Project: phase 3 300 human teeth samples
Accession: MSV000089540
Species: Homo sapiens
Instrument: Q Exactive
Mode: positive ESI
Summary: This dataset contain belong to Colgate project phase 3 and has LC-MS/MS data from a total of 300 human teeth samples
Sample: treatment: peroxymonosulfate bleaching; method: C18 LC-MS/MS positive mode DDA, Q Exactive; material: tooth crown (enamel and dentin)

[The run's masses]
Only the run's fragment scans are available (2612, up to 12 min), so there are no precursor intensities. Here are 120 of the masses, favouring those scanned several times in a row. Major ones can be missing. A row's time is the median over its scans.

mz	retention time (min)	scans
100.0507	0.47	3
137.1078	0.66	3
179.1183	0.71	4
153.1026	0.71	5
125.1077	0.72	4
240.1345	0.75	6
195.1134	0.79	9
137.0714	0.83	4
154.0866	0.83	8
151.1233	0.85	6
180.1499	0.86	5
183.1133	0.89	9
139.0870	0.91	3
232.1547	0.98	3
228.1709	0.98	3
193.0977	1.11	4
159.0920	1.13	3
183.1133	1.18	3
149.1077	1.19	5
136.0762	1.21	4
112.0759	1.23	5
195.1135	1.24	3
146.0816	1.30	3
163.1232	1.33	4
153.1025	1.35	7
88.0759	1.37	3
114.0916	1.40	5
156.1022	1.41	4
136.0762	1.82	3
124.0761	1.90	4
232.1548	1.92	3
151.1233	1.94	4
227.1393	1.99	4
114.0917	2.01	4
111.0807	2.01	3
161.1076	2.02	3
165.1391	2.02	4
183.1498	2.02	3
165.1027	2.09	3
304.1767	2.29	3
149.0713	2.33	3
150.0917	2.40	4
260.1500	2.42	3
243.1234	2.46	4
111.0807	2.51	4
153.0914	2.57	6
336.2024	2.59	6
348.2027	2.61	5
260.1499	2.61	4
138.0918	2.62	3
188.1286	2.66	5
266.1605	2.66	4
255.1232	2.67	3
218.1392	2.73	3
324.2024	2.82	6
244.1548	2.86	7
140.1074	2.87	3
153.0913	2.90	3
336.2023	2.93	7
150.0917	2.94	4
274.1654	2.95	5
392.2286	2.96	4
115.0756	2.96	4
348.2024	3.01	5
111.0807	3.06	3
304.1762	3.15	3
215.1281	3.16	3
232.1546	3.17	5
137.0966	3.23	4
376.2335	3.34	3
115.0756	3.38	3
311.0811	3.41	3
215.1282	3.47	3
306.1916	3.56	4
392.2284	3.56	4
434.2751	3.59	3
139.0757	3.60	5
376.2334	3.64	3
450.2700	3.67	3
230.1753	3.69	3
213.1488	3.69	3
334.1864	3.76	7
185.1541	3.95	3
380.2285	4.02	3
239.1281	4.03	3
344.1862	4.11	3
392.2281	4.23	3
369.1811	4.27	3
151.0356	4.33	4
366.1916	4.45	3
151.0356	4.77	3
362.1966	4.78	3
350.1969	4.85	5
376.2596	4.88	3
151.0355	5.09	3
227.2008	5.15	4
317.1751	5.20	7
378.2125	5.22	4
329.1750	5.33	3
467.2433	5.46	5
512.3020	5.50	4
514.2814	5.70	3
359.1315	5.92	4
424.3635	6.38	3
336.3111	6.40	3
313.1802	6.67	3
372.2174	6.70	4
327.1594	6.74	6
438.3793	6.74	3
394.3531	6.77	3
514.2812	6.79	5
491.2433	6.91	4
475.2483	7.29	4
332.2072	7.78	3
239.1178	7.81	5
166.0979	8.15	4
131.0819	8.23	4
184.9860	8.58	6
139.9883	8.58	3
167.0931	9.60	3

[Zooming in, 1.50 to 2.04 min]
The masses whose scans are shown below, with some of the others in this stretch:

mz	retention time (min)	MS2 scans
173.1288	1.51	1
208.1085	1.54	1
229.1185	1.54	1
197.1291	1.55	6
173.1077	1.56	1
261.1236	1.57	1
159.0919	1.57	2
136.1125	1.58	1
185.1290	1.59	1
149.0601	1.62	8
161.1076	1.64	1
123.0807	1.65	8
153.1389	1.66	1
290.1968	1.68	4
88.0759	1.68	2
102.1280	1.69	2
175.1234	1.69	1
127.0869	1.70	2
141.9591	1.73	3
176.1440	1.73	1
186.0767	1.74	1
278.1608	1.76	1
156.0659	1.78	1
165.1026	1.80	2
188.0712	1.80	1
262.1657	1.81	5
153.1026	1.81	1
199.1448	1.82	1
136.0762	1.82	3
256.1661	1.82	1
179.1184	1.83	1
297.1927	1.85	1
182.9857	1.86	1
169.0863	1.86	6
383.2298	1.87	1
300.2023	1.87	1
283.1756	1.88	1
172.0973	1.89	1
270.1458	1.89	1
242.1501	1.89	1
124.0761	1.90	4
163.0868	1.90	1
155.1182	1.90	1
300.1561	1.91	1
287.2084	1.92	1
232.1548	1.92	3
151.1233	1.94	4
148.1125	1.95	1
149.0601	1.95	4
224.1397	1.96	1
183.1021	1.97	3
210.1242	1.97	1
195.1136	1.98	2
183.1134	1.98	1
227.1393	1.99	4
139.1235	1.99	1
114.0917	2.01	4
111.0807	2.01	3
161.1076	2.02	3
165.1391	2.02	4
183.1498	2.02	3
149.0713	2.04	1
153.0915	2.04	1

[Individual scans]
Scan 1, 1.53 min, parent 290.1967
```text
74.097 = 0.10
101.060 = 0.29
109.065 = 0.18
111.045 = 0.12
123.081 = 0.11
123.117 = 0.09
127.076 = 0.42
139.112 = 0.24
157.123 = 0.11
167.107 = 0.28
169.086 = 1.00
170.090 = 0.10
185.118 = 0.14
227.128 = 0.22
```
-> Tentative composition C14H28NO5+.
Peaks: m/z 227.128 C12H19O4+; m/z 185.118 C10H17O3+ (C4H11NO2 lost); m/z 157.123 C9H17O2+ (C5H11NO3 lost); m/z 139.112 C9H15O+ (C5H13NO4 lost); m/z 127.076 C7H11O2+ (C7H17NO3 lost); m/z 123.117 C9H15+ (C5H13NO5 lost); m/z 111.045 C6H7O2+; m/z 109.065 C7H9O+; m/z 101.060 C5H9O2+ (C9H19NO3 lost)

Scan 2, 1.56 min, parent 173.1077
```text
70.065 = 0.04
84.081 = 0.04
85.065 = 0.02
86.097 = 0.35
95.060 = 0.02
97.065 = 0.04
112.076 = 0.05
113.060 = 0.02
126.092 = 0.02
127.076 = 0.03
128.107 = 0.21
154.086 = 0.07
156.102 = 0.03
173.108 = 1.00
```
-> Tentative composition C11H13N2+.

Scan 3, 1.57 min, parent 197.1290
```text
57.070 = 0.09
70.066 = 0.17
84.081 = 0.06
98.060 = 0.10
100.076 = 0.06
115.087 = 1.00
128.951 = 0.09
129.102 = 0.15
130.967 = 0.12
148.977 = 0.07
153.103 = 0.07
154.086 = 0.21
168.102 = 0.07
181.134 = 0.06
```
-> Tentative composition C10H17N2O2+.
Peaks: m/z 168.102 C9H14NO2+ (CH3N lost); m/z 154.086 C8H12NO2+ (C2H5N lost); m/z 153.103 C8H13N2O+ (C2H4O lost); m/z 129.102 C6H13N2O+ (C4H4O lost); m/z 115.087 C5H11N2O+ (C5H6O lost); m/z 100.076 C5H10NO+ (C5H7NO lost); m/z 98.060 C5H8NO+ (C5H9NO lost); m/z 84.081 C5H10N+ (C5H7NO2 lost); m/z 70.066 C4H8N+ (C6H9NO2 lost); m/z 57.070 C4H9+ (C6H8N2O2 lost)

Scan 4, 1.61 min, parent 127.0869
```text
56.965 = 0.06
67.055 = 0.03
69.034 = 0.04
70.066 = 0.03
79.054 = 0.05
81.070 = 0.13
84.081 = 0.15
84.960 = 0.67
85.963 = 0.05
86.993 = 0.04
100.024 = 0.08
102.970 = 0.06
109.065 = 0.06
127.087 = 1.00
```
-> Tentative composition C6H11N2O+.

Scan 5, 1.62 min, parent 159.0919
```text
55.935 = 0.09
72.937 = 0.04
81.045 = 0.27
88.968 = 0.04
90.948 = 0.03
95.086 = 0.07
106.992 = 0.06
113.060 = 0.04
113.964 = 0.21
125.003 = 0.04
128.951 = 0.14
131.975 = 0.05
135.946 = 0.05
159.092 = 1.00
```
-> Likely formula C10H10N2 ([M+H]+, ion C10H11N2+).

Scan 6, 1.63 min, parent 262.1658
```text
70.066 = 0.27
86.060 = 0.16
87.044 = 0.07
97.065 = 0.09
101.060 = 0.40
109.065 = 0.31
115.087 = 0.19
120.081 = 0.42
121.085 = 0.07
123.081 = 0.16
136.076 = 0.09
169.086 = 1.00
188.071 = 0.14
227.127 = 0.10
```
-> Tentative composition C12H24NO5+.
Peaks: m/z 169.086 C9H13O3+; m/z 109.065 C7H9O+; m/z 101.060 C5H9O2+ (C7H15NO3 lost); m/z 97.065 C6H9O+ (C6H15NO4 lost); m/z 87.044 C4H7O2+ (C8H17NO3 lost)

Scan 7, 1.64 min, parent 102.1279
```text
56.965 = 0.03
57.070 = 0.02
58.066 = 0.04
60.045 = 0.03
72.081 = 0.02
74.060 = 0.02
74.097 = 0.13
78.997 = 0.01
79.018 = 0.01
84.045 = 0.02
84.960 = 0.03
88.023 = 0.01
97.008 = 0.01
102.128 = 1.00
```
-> [M+H]+ of C6H15N, probably Triethylamine, CCN(CC)CC. Likely class: Organonitrogen compounds.
Possible structures for C6H15N [M+H]+ (probability): 0.74 Triethylamine, CCN(CC)CC; 0.26 none of these
Peaks: m/z 102.128 C6H16N+ precursor; m/z 74.097 C4H12N+ (C2H4 lost); m/z 72.081 C4H10N+ (C2H6 lost); m/z 58.066 C3H8N+ (C3H8 lost); m/z 57.070 C4H9+ (C2H7N lost)

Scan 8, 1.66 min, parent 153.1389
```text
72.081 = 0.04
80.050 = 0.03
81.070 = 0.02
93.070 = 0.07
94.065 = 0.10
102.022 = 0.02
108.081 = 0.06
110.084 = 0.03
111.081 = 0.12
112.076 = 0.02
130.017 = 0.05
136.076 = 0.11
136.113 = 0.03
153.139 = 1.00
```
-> Composition C9H17N2+; not identified further.
Peaks: m/z 153.139 C9H17N2+ precursor; m/z 136.113 C9H14N+ (NH3 lost); m/z 108.081 C7H10N+ (C2H7N lost); m/z 94.065 C6H8N+ (C3H9N lost); m/z 93.070 C7H9+ (C2H8N2 lost); m/z 81.070 C6H9+ (C3H8N2 lost); m/z 80.050 C5H6N+ (C4H11N lost); m/z 72.081 C4H10N+ (C5H7N lost)

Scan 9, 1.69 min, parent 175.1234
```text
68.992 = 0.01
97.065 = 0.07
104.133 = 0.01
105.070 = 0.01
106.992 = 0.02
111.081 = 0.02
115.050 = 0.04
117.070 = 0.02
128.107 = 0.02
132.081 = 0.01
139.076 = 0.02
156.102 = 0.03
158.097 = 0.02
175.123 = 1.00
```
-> Likely formula C11H14N2 ([M+H]+, ion C11H15N2+).

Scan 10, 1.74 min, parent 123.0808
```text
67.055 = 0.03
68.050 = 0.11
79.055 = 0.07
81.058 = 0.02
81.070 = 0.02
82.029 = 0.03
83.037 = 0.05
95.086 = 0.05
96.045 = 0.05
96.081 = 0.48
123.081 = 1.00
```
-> Likely formula C8H10O ([M+H]+, ion C8H11O+).

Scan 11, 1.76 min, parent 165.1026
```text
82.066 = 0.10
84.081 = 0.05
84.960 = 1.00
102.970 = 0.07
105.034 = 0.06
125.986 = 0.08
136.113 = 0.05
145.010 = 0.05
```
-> Tentative composition C9H13N2O+. Another ion of the same compound would help confirm this. Some main peaks are unassigned, so the spectrum may be mixed.

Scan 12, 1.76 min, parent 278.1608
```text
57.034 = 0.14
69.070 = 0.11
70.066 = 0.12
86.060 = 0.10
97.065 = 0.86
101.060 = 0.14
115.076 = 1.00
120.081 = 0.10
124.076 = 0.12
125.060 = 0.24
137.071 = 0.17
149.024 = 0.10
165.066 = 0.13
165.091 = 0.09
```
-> Likely formula C12H20O6 ([M+NH4]+, ion C12H24NO6+).
Peaks: m/z 165.091 C10H13O2+; m/z 149.024 C8H5O3+; m/z 125.060 C7H9O2+; m/z 115.076 C6H11O2+ (C6H13NO4 lost); m/z 101.060 C5H9O2+ (C7H15NO4 lost); m/z 97.065 C6H9O+ (C6H15NO5 lost); m/z 69.070 C5H9+; m/z 57.034 C3H5O+

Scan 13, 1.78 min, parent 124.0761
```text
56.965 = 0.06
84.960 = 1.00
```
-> Tentative composition C7H10NO+. A better scan would help confirm this. Some main peaks are unassigned, so the spectrum may be mixed.

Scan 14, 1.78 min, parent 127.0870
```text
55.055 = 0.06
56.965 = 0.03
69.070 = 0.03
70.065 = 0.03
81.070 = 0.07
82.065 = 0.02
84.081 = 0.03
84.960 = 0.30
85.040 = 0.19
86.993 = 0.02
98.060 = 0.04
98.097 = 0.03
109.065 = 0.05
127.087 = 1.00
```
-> Likely formula C6H10N2O ([M+H]+, ion C6H11N2O+).

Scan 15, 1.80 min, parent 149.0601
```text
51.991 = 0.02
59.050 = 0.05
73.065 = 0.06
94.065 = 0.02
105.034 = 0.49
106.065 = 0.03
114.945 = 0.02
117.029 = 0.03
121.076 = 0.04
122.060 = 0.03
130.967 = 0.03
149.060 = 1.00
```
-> [M+H]+ of C9H8O2; a weak lead is Cinnamic acid, O=C(O)C=Cc1ccccc1 or something close to it.
Possible structures for C9H8O2 [M+H]+ (probability): 0.28 Cinnamic acid, O=C(O)C=Cc1ccccc1; 0.11 Vinyl benzoate, C=COC(=O)c1ccccc1; 0.61 none of these
Peaks: m/z 149.060 C9H9O2+ precursor; m/z 105.034 C7H5O+ (C2H4O lost)

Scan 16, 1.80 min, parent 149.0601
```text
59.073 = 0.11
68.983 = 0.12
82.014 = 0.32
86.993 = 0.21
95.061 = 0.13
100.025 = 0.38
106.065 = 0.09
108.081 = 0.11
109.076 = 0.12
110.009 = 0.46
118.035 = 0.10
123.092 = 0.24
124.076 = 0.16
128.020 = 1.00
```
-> Composition C9H9O2+; not identified further. A better scan would help confirm this. Some main peaks are unassigned, so the spectrum may be mixed.

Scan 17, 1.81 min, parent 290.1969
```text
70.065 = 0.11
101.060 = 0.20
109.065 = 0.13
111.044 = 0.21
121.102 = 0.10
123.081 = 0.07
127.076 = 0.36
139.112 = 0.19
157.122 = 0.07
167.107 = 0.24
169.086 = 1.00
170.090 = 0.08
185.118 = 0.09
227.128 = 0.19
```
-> Tentative composition C14H28NO5+.
Peaks: m/z 227.128 C12H19O4+; m/z 185.118 C10H17O3+ (C4H11NO2 lost); m/z 157.122 C9H17O2+ (C5H11NO3 lost); m/z 139.112 C9H15O+ (C5H13NO4 lost); m/z 127.076 C7H11O2+ (C7H17NO3 lost); m/z 121.102 C9H13+; m/z 111.044 C6H7O2+; m/z 109.065 C7H9O+; m/z 101.060 C5H9O2+ (C9H19NO3 lost)

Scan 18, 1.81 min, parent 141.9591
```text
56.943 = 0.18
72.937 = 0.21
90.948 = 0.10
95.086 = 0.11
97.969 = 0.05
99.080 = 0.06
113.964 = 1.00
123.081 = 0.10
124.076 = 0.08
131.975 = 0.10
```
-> Reads as iron adduct ion (FeC3H4NO2+).

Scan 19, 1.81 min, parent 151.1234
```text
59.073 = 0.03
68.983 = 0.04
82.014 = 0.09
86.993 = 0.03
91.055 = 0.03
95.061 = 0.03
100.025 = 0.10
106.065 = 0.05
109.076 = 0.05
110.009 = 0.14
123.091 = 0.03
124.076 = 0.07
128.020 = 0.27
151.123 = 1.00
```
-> Tentative composition C9H15N2+. A better scan would help confirm this.

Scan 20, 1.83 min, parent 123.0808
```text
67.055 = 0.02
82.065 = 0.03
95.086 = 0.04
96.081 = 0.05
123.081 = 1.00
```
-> Composition C8H11O+; not identified further.

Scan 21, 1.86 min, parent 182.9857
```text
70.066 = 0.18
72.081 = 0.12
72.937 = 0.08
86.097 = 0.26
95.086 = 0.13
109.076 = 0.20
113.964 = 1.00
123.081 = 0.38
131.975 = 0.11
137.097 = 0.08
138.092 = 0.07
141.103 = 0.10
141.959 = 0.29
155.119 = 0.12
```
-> Reads as iron adduct ion (FeC5H7N2O2+).

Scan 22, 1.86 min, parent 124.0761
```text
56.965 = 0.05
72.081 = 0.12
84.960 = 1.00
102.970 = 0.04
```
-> Tentative composition C7H10NO+. A better scan would help confirm this. Some main peaks are unassigned, so the spectrum may be mixed.

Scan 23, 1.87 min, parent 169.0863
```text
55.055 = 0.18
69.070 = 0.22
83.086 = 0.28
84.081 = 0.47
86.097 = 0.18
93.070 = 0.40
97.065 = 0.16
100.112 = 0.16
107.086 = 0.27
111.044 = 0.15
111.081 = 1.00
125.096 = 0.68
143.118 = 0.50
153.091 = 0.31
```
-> Neutral losses: CO2 to 125.096, C3H2O3 to 83.086. Fragments with one fitting formula: 125.096 C8H13O+, 111.081 C7H11O+, 111.044 C6H7O2+, 107.086 C8H11+, 97.065 C6H9O+, 93.070 C7H9+, 83.086 C6H11+, 69.070 C5H9+, 55.055 C4H7+.

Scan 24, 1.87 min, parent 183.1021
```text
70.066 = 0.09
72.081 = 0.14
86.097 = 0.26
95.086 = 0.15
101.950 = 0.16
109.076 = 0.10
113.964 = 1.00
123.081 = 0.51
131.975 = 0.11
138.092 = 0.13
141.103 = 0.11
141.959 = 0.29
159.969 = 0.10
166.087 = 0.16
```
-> Fragments with one fitting formula: 141.103 C7H13N2O+, 138.092 C8H12NO+, 109.076 C6H9N2+, 95.086 C7H11+, 72.081 C4H10N+.

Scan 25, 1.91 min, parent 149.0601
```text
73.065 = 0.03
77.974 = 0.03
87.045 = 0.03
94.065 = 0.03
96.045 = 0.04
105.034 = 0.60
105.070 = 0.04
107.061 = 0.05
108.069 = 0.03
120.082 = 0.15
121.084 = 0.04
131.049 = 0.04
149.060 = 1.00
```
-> Tentative formulas, best first: C9H9O2+, score 0.91. Assuming C9H9O2+: peaks explained: 131.049 C9H7O+, 105.070 C8H9+, 105.034 C7H5O+.

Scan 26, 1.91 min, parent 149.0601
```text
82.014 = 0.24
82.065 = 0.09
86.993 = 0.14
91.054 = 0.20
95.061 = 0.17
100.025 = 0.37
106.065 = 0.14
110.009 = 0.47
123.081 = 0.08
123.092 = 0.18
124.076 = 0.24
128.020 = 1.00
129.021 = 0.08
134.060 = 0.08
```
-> Tentative composition C9H9O2+. A better scan would help confirm this. Some main peaks are unassigned, so the spectrum may be mixed.

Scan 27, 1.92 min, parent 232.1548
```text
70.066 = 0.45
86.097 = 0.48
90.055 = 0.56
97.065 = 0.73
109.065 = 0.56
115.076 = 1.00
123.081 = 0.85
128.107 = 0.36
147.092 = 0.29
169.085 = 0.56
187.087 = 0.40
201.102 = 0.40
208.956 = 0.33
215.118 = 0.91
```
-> Neutral losses: C6H10O4 to 86.097. Fragments with one fitting formula: 147.092 C9H11N2+, 128.107 C7H14NO+, 115.076 C6H11O2+, 97.065 C6H9O+, 90.055 C3H8NO2+, 86.097 C5H12N+, 70.066 C4H8N+. Often a marker: 86.097 (leucine or isoleucine immonium), 70.066 (proline immonium); isomers are possible.

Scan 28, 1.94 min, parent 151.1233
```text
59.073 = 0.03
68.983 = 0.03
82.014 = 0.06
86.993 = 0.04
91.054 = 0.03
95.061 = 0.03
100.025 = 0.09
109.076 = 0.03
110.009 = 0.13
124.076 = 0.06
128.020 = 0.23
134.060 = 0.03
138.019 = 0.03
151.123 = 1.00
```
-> Tentative composition C9H15N2+. A better scan would help confirm this.

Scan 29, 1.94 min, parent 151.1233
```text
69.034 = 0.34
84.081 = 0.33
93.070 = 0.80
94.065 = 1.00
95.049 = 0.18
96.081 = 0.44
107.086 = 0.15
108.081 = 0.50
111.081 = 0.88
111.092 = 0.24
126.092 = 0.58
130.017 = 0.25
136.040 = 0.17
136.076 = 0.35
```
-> Tentative composition C9H15N2+. A better scan would help confirm this.
Peaks: m/z 111.092 C6H11N2+ (C3H4 lost); m/z 108.081 C7H10N+ (C2H5N lost); m/z 107.086 C8H11+ (CH4N2 lost); m/z 96.081 C6H10N+ (C3H5N lost); m/z 94.065 C6H8N+ (C3H7N lost); m/z 93.070 C7H9+ (C2H6N2 lost); m/z 84.081 C5H10N+ (C4H5N lost)

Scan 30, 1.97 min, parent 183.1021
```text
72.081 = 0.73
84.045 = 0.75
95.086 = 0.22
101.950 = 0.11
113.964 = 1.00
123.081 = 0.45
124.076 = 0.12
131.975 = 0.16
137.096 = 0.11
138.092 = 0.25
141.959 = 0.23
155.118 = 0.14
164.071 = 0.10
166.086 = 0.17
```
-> Likely formula C10H14O3 ([M+H]+, ion C10H15O3+). Some main peaks are unassigned, so the spectrum may be mixed.

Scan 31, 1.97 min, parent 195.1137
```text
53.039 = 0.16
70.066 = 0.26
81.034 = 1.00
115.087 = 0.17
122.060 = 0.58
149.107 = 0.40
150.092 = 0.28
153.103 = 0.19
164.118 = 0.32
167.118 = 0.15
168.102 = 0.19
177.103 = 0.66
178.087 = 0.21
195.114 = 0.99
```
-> Likely formula C10H14N2O2 ([M+H]+, ion C10H15N2O2+).
Peaks: m/z 195.114 C10H15N2O2+ precursor; m/z 178.087 C10H12NO2+ (NH3 lost); m/z 177.103 C10H13N2O+ (H2O lost); m/z 168.102 C9H14NO2+ (HCN lost); m/z 167.118 C9H15N2O+ (CO lost); m/z 153.103 C8H13N2O+ (C2H2O lost); m/z 150.092 C9H12NO+ (CH3NO lost); m/z 149.107 C9H13N2+ (CH2O2 lost); m/z 122.060 C7H8NO+ (C3H7NO lost); m/z 115.087 C5H11N2O+ (C5H4O lost); m/z 81.034 C5H5O+ (C5H10N2O lost); m/z 70.066 C4H8N+ (C6H7NO2 lost); m/z 53.039 C4H5+ (C6H10N2O2 lost)

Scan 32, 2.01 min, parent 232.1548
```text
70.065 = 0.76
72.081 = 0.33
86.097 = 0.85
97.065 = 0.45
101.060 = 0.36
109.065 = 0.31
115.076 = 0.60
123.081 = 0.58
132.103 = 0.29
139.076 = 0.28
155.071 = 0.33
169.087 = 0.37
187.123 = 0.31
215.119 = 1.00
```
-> Neutral losses: C6H10O4 to 86.097. Fragments with one fitting formula: 132.103 C6H14NO2+, 115.076 C6H11O2+, 101.060 C5H9O2+, 97.065 C6H9O+, 86.097 C5H12N+, 72.081 C4H10N+, 70.065 C4H8N+. Often a marker: 86.097 (leucine or isoleucine immonium), 70.065 (proline immonium); isomers are possible.

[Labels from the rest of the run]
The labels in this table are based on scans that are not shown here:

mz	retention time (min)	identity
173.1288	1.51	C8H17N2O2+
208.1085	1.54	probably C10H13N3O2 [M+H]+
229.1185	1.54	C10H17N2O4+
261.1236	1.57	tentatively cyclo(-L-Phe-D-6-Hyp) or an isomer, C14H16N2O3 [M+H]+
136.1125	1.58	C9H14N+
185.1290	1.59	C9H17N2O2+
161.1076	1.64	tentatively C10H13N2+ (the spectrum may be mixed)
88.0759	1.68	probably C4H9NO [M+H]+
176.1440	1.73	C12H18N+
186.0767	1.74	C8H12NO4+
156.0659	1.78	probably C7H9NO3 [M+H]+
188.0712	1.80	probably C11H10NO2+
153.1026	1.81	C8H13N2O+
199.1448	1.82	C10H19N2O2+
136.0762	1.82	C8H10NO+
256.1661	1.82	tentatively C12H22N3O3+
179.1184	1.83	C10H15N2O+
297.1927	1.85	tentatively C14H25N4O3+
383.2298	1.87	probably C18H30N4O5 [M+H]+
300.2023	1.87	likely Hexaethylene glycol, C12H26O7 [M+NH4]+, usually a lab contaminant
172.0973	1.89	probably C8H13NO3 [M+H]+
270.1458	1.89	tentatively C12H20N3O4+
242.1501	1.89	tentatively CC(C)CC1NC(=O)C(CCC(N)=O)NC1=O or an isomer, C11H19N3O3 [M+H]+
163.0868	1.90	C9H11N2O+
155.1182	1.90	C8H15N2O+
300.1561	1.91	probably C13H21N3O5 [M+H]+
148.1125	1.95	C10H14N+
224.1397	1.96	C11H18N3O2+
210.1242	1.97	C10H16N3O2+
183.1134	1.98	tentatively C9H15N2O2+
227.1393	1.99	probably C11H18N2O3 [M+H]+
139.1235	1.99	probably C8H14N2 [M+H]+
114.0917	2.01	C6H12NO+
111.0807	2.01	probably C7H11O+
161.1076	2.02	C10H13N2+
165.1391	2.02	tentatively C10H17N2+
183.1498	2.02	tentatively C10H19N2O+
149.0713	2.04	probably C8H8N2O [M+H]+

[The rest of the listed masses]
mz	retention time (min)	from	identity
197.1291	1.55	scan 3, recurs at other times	tentatively C10H17N2O2+ (perhaps background, or a peak's tail)
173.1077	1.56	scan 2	tentatively C11H13N2+
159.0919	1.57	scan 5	probably C10H10N2 [M+H]+
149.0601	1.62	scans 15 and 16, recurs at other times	tentatively Cinnamic acid or an isomer, C9H8O2 [M+H]+ (perhaps background, or a peak's tail)
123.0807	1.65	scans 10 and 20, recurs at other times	probably C8H10O [M+H]+ (perhaps background, or a peak's tail)
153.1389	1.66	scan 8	C9H17N2+
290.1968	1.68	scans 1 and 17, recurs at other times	tentatively C14H28NO5+ (perhaps background, or a peak's tail)
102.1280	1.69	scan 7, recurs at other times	likely Triethylamine, C6H15N [M+H]+, usually a lab contaminant (perhaps background, or a peak's tail)
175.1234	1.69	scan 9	probably C11H14N2 [M+H]+
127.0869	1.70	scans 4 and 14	probably C6H10N2O [M+H]+
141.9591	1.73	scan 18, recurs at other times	probably an iron adduct ion (perhaps background, or a peak's tail)
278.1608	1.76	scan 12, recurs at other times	probably C12H20O6 [M+NH4]+ (perhaps background, or a peak's tail)
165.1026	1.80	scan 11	tentatively C9H13N2O+ (the spectrum may be mixed)
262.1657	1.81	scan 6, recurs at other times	tentatively C12H24NO5+ (perhaps background, or a peak's tail)
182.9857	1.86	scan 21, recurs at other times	probably an iron adduct ion (perhaps background, or a peak's tail)
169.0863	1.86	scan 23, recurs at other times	unknown (perhaps background, or a peak's tail)
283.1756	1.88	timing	probably [M+H]+ of the molecule that gives 300.2023 (likely Hexaethylene glycol), usually a lab contaminant
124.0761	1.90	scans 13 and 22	tentatively C7H10NO+ (the spectrum may be mixed)
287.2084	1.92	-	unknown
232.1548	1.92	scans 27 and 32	unknown
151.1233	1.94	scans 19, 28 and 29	tentatively C9H15N2+
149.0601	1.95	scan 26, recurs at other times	tentatively C9H9O2+ (the spectrum may be mixed) (perhaps background, or a peak's tail)
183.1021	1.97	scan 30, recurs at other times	probably C10H14O3 [M+H]+ (the spectrum may be mixed) (perhaps background, or a peak's tail)
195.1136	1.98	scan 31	probably C10H14N2O2 [M+H]+
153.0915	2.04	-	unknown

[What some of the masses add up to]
- At 1.87 min, 2 masses probably come from one molecule, likely Hexaethylene glycol (C12H26O7), usually a lab contaminant: 300.2023 [M+NH4]+ and 283.1756 [M+H]+.